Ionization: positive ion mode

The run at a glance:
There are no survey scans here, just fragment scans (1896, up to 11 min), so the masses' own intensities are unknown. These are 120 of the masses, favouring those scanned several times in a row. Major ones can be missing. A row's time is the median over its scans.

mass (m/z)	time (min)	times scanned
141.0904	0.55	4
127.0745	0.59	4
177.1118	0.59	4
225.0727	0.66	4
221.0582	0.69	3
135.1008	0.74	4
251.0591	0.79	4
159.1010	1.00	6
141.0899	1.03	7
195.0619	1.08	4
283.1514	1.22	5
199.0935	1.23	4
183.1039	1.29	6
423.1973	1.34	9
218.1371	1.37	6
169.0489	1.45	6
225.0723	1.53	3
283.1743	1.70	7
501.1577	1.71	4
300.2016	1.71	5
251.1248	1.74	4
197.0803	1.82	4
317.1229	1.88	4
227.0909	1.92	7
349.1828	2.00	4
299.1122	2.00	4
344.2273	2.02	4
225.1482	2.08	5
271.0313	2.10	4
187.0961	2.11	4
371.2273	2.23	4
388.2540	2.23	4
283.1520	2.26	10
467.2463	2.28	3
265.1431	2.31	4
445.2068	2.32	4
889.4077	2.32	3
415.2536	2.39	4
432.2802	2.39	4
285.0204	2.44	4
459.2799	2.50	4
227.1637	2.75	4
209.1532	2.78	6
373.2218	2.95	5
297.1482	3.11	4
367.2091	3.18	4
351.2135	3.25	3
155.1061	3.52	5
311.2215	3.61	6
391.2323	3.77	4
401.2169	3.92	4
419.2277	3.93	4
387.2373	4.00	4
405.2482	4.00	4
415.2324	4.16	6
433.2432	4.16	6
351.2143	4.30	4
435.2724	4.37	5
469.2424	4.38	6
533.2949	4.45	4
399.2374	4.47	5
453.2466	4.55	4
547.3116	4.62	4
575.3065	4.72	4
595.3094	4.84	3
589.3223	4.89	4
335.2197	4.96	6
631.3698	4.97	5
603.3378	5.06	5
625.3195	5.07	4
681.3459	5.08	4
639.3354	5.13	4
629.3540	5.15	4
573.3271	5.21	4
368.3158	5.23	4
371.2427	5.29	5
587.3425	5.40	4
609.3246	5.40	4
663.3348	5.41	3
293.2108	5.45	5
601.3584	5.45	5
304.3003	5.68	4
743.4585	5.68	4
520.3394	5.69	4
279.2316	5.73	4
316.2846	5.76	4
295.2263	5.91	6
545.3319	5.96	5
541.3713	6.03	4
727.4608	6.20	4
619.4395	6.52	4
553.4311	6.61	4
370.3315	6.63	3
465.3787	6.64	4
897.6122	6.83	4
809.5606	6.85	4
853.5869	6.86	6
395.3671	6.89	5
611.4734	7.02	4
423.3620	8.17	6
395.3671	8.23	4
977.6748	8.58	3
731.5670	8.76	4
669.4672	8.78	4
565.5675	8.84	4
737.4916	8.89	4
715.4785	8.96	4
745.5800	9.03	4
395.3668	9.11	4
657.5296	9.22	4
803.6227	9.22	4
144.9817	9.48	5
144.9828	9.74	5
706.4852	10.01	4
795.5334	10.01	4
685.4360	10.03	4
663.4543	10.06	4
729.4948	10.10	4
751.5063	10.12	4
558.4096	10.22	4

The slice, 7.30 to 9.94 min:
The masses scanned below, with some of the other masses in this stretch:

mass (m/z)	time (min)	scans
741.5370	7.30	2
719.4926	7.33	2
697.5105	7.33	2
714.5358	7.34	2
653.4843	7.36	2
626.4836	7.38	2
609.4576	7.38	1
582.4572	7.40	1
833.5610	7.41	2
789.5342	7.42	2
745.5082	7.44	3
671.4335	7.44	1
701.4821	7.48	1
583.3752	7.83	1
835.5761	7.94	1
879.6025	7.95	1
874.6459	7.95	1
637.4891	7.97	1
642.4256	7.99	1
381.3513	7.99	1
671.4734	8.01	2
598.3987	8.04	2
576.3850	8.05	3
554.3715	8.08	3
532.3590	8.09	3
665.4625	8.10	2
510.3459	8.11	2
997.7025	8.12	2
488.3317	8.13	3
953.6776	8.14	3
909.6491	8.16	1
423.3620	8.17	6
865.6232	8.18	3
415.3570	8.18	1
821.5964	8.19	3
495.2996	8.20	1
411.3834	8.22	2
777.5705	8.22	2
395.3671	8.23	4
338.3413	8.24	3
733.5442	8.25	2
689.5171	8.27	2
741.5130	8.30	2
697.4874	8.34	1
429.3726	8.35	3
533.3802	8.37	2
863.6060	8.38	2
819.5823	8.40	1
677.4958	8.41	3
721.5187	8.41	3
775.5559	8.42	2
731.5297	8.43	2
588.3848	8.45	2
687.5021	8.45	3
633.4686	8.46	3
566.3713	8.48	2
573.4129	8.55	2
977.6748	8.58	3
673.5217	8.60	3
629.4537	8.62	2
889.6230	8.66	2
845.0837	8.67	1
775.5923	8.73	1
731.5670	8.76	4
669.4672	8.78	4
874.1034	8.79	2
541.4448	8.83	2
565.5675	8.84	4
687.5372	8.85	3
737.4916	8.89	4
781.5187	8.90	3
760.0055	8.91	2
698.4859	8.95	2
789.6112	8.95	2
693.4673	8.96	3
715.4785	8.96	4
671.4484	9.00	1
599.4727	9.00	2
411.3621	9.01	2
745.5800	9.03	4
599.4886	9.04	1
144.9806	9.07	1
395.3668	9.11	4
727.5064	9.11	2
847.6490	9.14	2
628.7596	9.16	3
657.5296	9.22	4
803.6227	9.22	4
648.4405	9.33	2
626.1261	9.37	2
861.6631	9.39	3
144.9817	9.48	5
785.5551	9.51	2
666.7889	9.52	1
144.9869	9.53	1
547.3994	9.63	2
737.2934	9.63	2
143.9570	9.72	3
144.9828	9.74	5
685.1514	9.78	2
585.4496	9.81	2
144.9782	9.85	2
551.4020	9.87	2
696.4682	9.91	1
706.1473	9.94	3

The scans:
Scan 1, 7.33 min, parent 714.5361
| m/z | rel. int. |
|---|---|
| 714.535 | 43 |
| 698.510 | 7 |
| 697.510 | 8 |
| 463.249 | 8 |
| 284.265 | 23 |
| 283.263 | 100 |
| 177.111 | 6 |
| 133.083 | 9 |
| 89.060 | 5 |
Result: Likely CCCCCCCCCCCCCCCC(=O)OCCOCCOCCOCCOCCOCCOCCOCCOCCOCCO or a close isomer (C36H72O12, [M+NH4]+). Estimated probability 0.72.
Peak assignments:
714.535 C36H76NO12+ (precursor)
283.263 C18H35O2+
177.111 C8H17O4+
89.060 C4H9O2+

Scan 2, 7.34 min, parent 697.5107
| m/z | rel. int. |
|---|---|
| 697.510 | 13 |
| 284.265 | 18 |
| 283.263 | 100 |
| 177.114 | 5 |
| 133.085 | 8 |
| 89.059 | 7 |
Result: Appears at about the same time as scan 1, and together they fit one molecule, C36H72O12, as [M+NH4]+ there and [M+H]+ here. [M+H]+ of C36H72O12; a weak lead is CCCCCCCCCCCCCCCC(=O)OCCOCCOCCOCCOCCOCCOCCOCCOCCOCCO or something close to it. Estimated probability 0.64. Class: Fatty Acyls.
Peak assignments:
697.510 C36H73O12+ (precursor)
283.263 C18H35O2+
133.085 C6H13O3+
89.059 C4H9O2+

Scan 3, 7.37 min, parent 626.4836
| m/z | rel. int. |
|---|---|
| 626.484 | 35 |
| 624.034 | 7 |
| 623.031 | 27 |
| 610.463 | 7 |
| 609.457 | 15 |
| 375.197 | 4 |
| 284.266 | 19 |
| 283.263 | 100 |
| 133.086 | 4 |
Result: Ion formula probably C32H68NO10+.

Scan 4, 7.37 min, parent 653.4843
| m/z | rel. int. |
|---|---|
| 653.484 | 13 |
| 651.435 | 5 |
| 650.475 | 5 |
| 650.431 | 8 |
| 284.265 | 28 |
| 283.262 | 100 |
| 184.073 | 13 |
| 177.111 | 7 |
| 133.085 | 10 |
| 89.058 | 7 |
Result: Ion formula probably C34H69O11+. A better scan would help confirm this. Estimated probability 0.78.
Peak assignments:
653.484 C34H69O11+ (precursor)
283.262 C18H35O2+
177.111 C8H17O4+
133.085 C6H13O3+
Chance of each structure for C34H68O11 [M+H]+:
CCCCCCCCCCCCCCCC(=O)OCCOCCOCCOCCOCCOCCOCCOCCOCCO: 10%
none of these: 90%

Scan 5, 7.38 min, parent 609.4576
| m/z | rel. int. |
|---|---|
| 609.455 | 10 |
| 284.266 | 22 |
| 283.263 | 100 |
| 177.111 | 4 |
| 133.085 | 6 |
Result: Likely CCCCCCCCCCCCCCCC(=O)OCCOCCOCCOCCOCCOCCOCCOCCO or a close isomer (C32H64O10, [M+H]+). Estimated probability 0.73.
Peak assignments:
609.455 C32H65O10+ (precursor)
283.263 C18H35O2+
177.111 C8H17O4+
133.085 C6H13O3+

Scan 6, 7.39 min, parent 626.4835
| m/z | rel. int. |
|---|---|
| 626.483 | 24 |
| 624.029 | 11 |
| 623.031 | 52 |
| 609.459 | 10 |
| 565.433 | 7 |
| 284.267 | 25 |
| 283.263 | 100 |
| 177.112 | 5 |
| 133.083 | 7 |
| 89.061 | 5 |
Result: Appears at about the same time as scan 5, and the two masses fit one molecule, C32H64O10, as [M+H]+ there and [M+NH4]+ here. That would make the ion C32H68NO10+.
Peak assignments:
626.483 C32H68NO10+ (precursor)
283.263 C18H35O2+
177.112 C8H17O4+

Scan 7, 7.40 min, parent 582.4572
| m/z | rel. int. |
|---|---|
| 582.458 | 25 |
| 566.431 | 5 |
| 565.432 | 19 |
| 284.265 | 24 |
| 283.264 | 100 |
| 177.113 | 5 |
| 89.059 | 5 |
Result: Ion formula probably C30H64NO9+. This ion alone may not settle the call.

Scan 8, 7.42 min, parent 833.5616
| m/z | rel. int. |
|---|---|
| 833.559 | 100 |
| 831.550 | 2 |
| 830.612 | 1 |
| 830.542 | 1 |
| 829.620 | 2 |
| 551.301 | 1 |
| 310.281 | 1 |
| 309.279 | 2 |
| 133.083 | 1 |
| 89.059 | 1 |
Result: By mass alone: 89.059 C4H9O2+. Often a marker: 89.059 (polyethylene glycol unit); isomers are possible.

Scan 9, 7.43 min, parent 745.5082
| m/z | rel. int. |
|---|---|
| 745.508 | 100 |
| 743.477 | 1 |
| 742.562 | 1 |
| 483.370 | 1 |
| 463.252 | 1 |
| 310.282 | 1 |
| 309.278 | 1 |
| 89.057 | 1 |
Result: The ion is C38H74NaO12+. A better scan would help confirm this.

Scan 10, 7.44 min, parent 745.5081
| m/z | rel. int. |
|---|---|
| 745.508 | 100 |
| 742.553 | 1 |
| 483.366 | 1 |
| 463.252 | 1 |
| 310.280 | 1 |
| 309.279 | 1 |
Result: Likely formula C38H74O12 ([M+Na]+, ion C38H74NaO12+). Estimated probability 0.89. Class: Fatty Acyls. A better scan would help confirm this.
Peak assignments:
745.508 C38H74NaO12+ (precursor)
483.366 C28H51O6+
463.252 C22H39O10+
309.279 C20H37O2+
Chance of each structure for C38H74O12 [M+Na]+:
CCCCCCCCC=CCCCCCCCC(=O)OCCOCCOCCOCCOCCOCCOCCOCCOCCOCCO (in silico): 17%
none of these: 83%

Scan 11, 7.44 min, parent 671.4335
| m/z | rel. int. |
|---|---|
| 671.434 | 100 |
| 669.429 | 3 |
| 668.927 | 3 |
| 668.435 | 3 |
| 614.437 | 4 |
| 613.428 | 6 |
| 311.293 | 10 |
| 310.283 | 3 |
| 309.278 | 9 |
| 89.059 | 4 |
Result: By mass alone: 89.059 C4H9O2+. Often a marker: 89.059 (polyethylene glycol unit); isomers are possible.

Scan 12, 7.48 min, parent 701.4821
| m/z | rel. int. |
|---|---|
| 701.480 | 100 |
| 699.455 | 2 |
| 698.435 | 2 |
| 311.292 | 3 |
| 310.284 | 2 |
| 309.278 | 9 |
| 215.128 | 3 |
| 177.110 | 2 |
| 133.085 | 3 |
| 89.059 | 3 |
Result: Ion formula probably C36H70NaO11+. Estimated probability 0.67.
Peak assignments:
701.480 C36H70NaO11+ (precursor)
311.292 C20H39O2+
309.278 C20H37O2+
133.085 C6H13O3+
89.059 C4H9O2+
Chance of each structure for C36H70O11 [M+Na]+:
CCCCCCCCC=CCCCCCCCC(=O)OCCOCCOCCOCCOCCOCCOCCOCCOCCO: 53%
none of these: 47%

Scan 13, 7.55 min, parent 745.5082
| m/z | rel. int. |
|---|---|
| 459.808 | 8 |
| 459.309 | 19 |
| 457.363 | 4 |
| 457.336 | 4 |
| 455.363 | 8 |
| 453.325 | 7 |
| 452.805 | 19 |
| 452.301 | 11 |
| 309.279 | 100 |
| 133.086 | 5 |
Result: Likely formula C38H74O12 ([M+Na]+, ion C38H74NaO12+). A better scan would help confirm this. Estimated probability 0.84.
Peak assignments:
309.279 C20H37O2+
Chance of each structure for C38H74O12 [M+Na]+:
CCCCCCCCC=CCCCCCCCC(=O)OCCOCCOCCOCCOCCOCCOCCOCCOCCOCCO (in silico): 17%
none of these: 83%

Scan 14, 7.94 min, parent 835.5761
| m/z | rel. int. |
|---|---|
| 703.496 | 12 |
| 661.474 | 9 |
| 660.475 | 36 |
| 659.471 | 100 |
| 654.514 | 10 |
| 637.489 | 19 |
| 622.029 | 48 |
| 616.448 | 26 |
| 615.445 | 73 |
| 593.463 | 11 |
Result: Ion formula probably C42H84NaO14+. This ion alone may not settle the call.

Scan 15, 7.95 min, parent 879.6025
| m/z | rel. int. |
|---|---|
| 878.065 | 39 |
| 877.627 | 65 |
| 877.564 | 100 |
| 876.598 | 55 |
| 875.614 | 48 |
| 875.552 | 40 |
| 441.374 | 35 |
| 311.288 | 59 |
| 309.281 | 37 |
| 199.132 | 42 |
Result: Ion formula probably C44H88NaO15+. This ion alone may not settle the call.

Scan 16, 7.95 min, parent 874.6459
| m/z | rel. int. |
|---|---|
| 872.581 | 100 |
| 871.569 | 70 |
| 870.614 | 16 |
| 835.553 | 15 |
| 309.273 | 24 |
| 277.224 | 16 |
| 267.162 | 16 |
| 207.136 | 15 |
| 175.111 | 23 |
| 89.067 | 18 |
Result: Ion formula probably C44H92NO15+. A better scan would help confirm this. Much of the strong signal is not assigned to this ion.

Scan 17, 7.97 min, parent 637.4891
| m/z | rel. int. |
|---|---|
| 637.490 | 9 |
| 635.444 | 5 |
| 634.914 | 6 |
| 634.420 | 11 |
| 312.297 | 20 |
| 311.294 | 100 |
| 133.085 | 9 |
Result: Ion formula probably C34H69O10+. A better scan would help confirm this. Estimated probability 0.72.
Peak assignments:
637.490 C34H69O10+ (precursor)
311.294 C20H39O2+
Chance of each structure for C34H68O10 [M+H]+:
CCCCCCCCCCCCCCCCCC(=O)OCCOCCOCCOCCOCCOCCOCCOCCO: 25%
CC(C)CCCCCCCCCCCCCCC(=O)OCCOCCOCCOCCOCCOCCOCCOCCO: 3%
none of these: 72%

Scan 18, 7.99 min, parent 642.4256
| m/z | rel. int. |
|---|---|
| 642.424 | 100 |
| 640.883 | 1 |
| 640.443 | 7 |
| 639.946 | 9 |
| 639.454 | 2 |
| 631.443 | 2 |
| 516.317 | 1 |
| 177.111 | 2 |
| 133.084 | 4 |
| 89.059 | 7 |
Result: By mass alone: 89.059 C4H9O2+. Often a marker: 89.059 (polyethylene glycol unit); isomers are possible.

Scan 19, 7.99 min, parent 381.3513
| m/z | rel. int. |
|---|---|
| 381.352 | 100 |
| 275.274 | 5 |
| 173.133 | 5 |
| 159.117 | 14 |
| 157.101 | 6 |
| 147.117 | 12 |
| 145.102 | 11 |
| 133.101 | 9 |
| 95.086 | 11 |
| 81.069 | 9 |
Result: Ion formula probably C28H45+. Estimated probability 0.63.
Peak assignments:
381.352 C28H45+ (precursor)
159.117 C12H15+
157.101 C12H13+
147.117 C11H15+
133.101 C10H13+
95.086 C7H11+
81.069 C6H9+

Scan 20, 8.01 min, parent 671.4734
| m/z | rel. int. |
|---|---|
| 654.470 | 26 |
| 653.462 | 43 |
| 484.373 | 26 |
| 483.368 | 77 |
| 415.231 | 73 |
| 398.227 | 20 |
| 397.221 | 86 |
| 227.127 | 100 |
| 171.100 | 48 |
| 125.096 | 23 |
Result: Ion formula probably C37H67O10+.
Peak assignments:
654.470 C37H66O9+•
653.462 C37H65O9+
415.231 C21H35O8+
398.227 C21H34O7+•
397.221 C21H33O7+
227.127 C12H19O4+
125.096 C8H13O+

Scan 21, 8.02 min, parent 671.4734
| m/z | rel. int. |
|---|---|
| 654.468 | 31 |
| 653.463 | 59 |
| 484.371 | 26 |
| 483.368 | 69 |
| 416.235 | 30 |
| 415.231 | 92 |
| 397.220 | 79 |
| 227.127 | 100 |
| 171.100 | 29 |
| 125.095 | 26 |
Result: Ion formula probably C37H67O10+.
Peak assignments:
654.468 C37H66O9+•
483.368 C28H51O6+
415.231 C21H35O8+
397.220 C21H33O7+
227.127 C12H19O4+
171.100 C9H15O3+
125.095 C8H13O+

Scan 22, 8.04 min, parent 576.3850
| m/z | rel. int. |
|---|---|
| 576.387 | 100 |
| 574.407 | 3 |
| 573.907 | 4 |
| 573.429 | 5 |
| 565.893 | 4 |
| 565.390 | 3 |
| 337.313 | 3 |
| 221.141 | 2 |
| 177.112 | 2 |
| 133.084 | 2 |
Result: No confident match or formula.

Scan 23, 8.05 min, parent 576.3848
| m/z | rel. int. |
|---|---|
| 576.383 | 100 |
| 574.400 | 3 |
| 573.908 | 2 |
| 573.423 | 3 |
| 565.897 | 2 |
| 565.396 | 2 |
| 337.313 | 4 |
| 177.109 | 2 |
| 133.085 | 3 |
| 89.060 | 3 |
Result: By mass alone: 89.060 C4H9O2+. Often a marker: 89.060 (polyethylene glycol unit); isomers are possible.

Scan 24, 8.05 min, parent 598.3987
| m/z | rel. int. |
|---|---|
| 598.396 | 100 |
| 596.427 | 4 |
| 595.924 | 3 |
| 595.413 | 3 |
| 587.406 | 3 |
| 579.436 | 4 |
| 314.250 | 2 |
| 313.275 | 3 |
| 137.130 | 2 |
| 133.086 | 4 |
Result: By mass alone: 133.086 C6H13O3+. Often a marker: 133.086 (polyethylene glycol unit); isomers are possible.

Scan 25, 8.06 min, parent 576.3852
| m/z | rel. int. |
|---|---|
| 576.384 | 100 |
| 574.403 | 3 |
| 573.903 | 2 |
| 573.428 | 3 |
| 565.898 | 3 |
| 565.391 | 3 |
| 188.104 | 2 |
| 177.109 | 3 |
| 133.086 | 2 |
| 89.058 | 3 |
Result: Unassigned.

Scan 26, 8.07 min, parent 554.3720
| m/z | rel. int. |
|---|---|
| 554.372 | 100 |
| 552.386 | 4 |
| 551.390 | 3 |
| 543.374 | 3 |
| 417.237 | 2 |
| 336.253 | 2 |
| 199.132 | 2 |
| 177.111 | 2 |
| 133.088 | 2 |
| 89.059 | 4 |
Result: By mass alone: 89.059 C4H9O2+. Often a marker: 89.059 (polyethylene glycol unit); isomers are possible.

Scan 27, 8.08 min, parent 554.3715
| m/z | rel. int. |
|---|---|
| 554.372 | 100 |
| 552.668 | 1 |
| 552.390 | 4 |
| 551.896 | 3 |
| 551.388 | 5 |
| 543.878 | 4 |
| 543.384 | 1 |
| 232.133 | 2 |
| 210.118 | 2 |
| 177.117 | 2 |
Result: No confident match or formula.

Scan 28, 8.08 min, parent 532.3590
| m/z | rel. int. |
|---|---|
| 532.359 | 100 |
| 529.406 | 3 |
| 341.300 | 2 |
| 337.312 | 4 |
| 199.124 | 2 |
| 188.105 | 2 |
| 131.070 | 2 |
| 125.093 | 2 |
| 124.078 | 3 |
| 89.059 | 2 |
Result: By mass alone: 131.070 C6H11O3+, 89.059 C4H9O2+. Often a marker: 89.059 (polyethylene glycol unit); isomers are possible.

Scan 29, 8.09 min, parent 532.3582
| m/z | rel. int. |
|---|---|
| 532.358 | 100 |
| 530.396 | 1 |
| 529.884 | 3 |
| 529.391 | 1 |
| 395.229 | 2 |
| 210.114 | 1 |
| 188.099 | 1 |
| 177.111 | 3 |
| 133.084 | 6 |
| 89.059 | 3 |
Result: By mass alone: 89.059 C4H9O2+. Often a marker: 89.059 (polyethylene glycol unit); isomers are possible.

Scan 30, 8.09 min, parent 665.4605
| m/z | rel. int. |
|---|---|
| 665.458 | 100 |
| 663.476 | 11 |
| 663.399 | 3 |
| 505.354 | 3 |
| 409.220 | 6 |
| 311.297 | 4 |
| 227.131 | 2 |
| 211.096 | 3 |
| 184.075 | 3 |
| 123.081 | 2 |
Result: Ion formula probably C36H66NaO9+. The call may need more than this one scan.

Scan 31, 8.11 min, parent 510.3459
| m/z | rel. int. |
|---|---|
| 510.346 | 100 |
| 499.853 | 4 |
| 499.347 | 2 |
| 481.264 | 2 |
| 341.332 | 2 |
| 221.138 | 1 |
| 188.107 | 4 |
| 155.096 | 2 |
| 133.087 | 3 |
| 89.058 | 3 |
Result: Ion formula probably C25H54NO5P2+. A better scan would help confirm this.

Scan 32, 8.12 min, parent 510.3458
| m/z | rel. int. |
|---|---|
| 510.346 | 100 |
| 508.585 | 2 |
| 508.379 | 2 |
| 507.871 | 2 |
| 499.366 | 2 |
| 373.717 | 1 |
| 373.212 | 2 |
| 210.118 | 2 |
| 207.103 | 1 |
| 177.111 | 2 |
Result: Ion formula probably C25H54NO5P2+. A better scan would help confirm this.

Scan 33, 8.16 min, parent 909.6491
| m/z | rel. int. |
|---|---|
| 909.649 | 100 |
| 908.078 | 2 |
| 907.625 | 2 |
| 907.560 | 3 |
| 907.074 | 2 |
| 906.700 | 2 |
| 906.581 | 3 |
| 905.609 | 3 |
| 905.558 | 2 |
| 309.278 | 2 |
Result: Ion formula probably C46H94NaO15+. This ion alone may not settle the call.

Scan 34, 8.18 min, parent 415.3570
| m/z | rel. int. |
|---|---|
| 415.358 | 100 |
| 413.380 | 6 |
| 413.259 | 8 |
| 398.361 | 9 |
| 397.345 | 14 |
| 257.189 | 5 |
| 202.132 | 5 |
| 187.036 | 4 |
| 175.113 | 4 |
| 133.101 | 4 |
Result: Losses from the precursor: H2O to 397.345.

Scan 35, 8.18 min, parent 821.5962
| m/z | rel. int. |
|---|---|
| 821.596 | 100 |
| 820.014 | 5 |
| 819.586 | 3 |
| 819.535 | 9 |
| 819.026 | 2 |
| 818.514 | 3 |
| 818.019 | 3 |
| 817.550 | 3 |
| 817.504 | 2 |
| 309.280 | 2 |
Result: Ion formula probably C42H86NaO13+. This ion alone may not settle the call.

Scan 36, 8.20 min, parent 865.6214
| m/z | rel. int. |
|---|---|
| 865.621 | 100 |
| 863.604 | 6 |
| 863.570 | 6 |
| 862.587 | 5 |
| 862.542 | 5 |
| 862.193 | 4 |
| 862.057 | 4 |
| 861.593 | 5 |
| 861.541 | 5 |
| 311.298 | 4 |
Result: Ion formula probably C44H90NaO14+. This ion alone may not settle the call.

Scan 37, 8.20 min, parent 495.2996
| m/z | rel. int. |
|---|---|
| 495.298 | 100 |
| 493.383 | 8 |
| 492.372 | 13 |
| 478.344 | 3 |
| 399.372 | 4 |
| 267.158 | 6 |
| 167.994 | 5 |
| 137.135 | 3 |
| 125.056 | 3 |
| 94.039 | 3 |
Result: The ion is C29H45NaO3P+. This ion alone may not settle the call.

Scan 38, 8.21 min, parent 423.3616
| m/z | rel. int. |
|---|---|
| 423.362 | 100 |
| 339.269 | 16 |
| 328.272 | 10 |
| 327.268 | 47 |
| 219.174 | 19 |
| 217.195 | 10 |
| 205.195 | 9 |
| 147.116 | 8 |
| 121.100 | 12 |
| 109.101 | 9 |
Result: Likely formula C30H46O ([M+H]+, ion C30H47O+). Estimated probability 0.84.
Peak assignments:
423.362 C30H47O+ (precursor)
219.174 C15H23O+
205.195 C15H25+
147.116 C11H15+
121.100 C9H13+
109.101 C8H13+

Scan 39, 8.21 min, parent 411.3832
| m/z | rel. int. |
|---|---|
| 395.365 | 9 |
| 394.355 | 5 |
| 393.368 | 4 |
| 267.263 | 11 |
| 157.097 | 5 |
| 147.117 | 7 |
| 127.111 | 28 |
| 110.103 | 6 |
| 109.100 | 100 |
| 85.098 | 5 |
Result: Likely formula C26H50O3 ([M+H]+, ion C26H51O3+). A better scan would help confirm this. Estimated probability 0.73.
Peak assignments:
127.111 C8H15O+
109.100 C8H13+
Chance of each structure for C26H50O3 [M+H]+:
4-(oxolan-2-yl)butan-2-yl octadecanoate, CCCCCCCCCCCCCCCCCC(=O)OC(C)CCC1CCCO1: 13%
6-(oxiran-2-yl)hexyl octadecanoate, CCCCCCCCCCCCCCCCCC(=O)OCCCCCCC1CO1: 4%
none of these: 83%

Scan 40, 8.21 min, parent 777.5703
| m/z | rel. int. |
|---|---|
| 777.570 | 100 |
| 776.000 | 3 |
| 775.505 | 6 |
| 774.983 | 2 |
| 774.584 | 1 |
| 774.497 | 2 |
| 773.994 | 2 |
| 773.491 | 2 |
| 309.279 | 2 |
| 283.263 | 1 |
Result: The ion is C40H82NaO12+. This ion alone may not settle the call.

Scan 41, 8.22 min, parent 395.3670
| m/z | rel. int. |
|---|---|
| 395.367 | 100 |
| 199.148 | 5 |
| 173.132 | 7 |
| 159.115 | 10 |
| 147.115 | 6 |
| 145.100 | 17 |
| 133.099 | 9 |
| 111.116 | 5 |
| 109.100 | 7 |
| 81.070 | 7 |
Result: Ion formula probably C29H47+. Estimated probability 0.88. Class: Steroids and steroid derivatives.
Peak assignments:
395.367 C29H47+ (precursor)
173.132 C13H17+
159.115 C12H15+
145.100 C11H13+
111.116 C8H15+
109.100 C8H13+
81.070 C6H9+
Chance of each structure:
Ikshusterol, CCC(CCC(C)C1CCC2C3C(O)C=C4CC(O)CCC4(C)C3CCC12C)C(C)C as [M+H-2H2O]+: 19%
Stigmast-4-ene-3,6-diol, CCC(CCC(C)C1CCC2C3CC(O)C4=CC(O)CCC4(C)C3CCC12C)C(C)C as [M+H-2H2O]+: 4%
CCC(CCC(C)C1CCC2C3C=CC4=CC=CCC4(C)C3CCC12C)C(C)C as [M+H]+: 4%
none of these: 73%

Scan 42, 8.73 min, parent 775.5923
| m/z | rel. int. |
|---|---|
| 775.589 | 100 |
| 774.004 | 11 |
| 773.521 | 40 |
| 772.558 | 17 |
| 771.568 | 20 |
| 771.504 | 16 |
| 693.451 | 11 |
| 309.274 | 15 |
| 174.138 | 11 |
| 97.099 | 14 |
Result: Unassigned.

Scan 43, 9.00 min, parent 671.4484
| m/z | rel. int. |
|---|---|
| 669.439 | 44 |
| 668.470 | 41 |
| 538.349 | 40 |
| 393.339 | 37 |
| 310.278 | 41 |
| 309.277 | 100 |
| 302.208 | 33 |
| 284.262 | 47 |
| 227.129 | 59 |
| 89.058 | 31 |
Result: No confident match or formula.

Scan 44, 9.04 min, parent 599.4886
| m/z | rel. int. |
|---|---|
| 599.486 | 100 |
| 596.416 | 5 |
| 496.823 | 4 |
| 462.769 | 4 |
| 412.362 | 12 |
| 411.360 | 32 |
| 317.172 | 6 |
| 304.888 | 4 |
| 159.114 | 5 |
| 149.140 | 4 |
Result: By mass alone: 149.140 C5H17N4O+.

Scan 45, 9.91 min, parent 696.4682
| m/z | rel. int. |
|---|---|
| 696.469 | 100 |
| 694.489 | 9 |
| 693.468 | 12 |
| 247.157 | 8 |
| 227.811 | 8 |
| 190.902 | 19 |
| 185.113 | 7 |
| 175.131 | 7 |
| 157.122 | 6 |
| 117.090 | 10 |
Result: By mass alone: 157.122 C9H17O2+.

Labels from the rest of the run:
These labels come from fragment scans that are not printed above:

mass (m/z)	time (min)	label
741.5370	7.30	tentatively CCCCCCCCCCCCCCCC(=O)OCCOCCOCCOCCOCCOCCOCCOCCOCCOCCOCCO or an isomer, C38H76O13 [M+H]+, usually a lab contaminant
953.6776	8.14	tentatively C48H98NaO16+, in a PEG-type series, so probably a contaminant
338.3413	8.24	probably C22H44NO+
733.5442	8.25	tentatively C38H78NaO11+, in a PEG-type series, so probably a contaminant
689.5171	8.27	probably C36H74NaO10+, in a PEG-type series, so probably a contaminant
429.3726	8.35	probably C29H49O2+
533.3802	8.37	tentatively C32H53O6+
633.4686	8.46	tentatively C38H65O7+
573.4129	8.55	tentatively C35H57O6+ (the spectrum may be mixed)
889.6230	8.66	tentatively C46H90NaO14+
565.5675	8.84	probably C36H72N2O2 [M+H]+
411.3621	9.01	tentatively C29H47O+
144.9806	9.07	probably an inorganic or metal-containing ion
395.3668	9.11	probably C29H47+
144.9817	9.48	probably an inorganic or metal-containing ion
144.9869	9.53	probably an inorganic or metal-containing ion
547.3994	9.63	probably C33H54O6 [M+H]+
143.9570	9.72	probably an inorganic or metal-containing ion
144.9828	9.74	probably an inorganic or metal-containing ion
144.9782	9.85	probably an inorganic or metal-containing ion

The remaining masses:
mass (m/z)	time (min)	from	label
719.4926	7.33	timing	probably [M+Na]+ of the molecule that gives 714.5358 (C36H72O12), usually a lab contaminant
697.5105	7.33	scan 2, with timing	probably [M+H]+ of the molecule that gives 714.5358 (C36H72O12), usually a lab contaminant
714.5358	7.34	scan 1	likely CCCCCCCCCCCCCCCC(=O)OCCOCCOCCOCCOCCOCCOCCOCCOCCOCCO or an isomer, C36H72O12 [M+NH4]+, usually a lab contaminant
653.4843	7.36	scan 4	tentatively C34H69O11+
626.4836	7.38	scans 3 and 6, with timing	probably [M+NH4]+ of the molecule that gives 609.4576 (C32H64O10), usually a lab contaminant
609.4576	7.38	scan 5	likely CCCCCCCCCCCCCCCC(=O)OCCOCCOCCOCCOCCOCCOCCOCCO or an isomer, C32H64O10 [M+H]+, usually a lab contaminant
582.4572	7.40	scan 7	tentatively C30H64NO9+
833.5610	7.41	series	likely an ethoxylated polymer, one of a series with steps of C2H4O
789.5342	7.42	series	likely an ethoxylated polymer, one of a series with steps of C2H4O
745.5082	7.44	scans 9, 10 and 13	probably C38H74O12 [M+Na]+, in a PEG-type series, so probably a contaminant
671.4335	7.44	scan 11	unassigned
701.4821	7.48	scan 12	tentatively C36H70NaO11+, in a PEG-type series, so probably a contaminant
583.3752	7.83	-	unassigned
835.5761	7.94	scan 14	tentatively C42H84NaO14+
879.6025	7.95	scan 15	tentatively C44H88NaO15+
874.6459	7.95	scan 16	tentatively C44H92NO15+ (the spectrum may be mixed)
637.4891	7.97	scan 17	tentatively C34H69O10+
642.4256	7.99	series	likely an ethoxylated polymer, one of a series with steps of C2H4O
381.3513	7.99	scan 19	tentatively C28H45+
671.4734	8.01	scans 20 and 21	tentatively C37H67O10+
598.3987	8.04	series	likely an ethoxylated polymer, one of a series with steps of C2H4O
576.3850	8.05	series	likely an ethoxylated polymer, one of a series with steps of C2H4O
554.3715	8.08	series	likely an ethoxylated polymer, one of a series with steps of C2H4O
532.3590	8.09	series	likely an ethoxylated polymer, one of a series with steps of C2H4O
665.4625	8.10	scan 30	tentatively C36H66NaO9+
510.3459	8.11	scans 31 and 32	tentatively C25H54NO5P2+, in a PEG-type series, so probably a contaminant
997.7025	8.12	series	likely an ethoxylated polymer, one of a series with steps of C2H4O
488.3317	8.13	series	likely an ethoxylated polymer, one of a series with steps of C2H4O
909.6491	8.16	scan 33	tentatively C46H94NaO15+, in a PEG-type series, so probably a contaminant
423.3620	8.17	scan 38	probably C30H46O [M+H]+
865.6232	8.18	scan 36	tentatively C44H90NaO14+, in a PEG-type series, so probably a contaminant
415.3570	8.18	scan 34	unassigned
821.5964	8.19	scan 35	tentatively C42H86NaO13+, in a PEG-type series, so probably a contaminant
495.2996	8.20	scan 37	probably C29H45NaO3P+
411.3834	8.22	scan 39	probably C26H50O3 [M+H]+
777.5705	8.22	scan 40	probably C40H82NaO12+, in a PEG-type series, so probably a contaminant
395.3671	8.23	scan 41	tentatively C29H47+
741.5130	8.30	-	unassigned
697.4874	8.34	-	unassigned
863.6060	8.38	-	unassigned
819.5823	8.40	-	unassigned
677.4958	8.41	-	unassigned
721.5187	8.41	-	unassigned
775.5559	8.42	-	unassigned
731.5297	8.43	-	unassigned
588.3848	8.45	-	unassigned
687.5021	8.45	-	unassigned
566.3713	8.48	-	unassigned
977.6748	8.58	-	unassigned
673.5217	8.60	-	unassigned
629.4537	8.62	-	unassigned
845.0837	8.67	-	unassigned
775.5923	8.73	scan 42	unassigned
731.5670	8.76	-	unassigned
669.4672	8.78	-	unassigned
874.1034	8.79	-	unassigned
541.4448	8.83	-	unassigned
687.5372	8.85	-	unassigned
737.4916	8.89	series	likely an ethoxylated polymer, one of a series with steps of C2H4O
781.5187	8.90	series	likely an ethoxylated polymer, one of a series with steps of C2H4O
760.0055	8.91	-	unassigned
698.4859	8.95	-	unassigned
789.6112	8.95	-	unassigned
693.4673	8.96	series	likely an ethoxylated polymer, one of a series with steps of C2H4O
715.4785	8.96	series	likely an ethoxylated polymer, one of a series with steps of C2H4O
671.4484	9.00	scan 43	unassigned
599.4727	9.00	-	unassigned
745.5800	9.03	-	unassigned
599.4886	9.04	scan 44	unassigned
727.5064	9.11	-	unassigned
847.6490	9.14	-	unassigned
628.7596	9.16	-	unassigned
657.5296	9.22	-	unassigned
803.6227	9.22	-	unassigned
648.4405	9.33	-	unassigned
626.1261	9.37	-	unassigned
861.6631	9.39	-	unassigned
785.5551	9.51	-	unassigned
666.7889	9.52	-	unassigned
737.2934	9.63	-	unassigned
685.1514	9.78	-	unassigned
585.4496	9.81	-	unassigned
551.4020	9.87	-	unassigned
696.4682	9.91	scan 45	unassigned
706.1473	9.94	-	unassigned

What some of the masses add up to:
- At 7.34 min, 3 masses probably come from one molecule, likely CCCCCCCCCCCCCCCC(=O)OCCOCCOCCOCCOCCOCCOCCOCCOCCOCCO or an isomer (C36H72O12), usually a lab contaminant: 714.5358 [M+NH4]+, 697.5105 [M+H]+ and 719.4926 [M+Na]+.
- At 7.38 min, 2 masses probably come from one molecule, likely CCCCCCCCCCCCCCCC(=O)OCCOCCOCCOCCOCCOCCOCCOCCO or an isomer (C32H64O10), usually a lab contaminant: 609.4576 [M+H]+ and 626.4836 [M+NH4]+.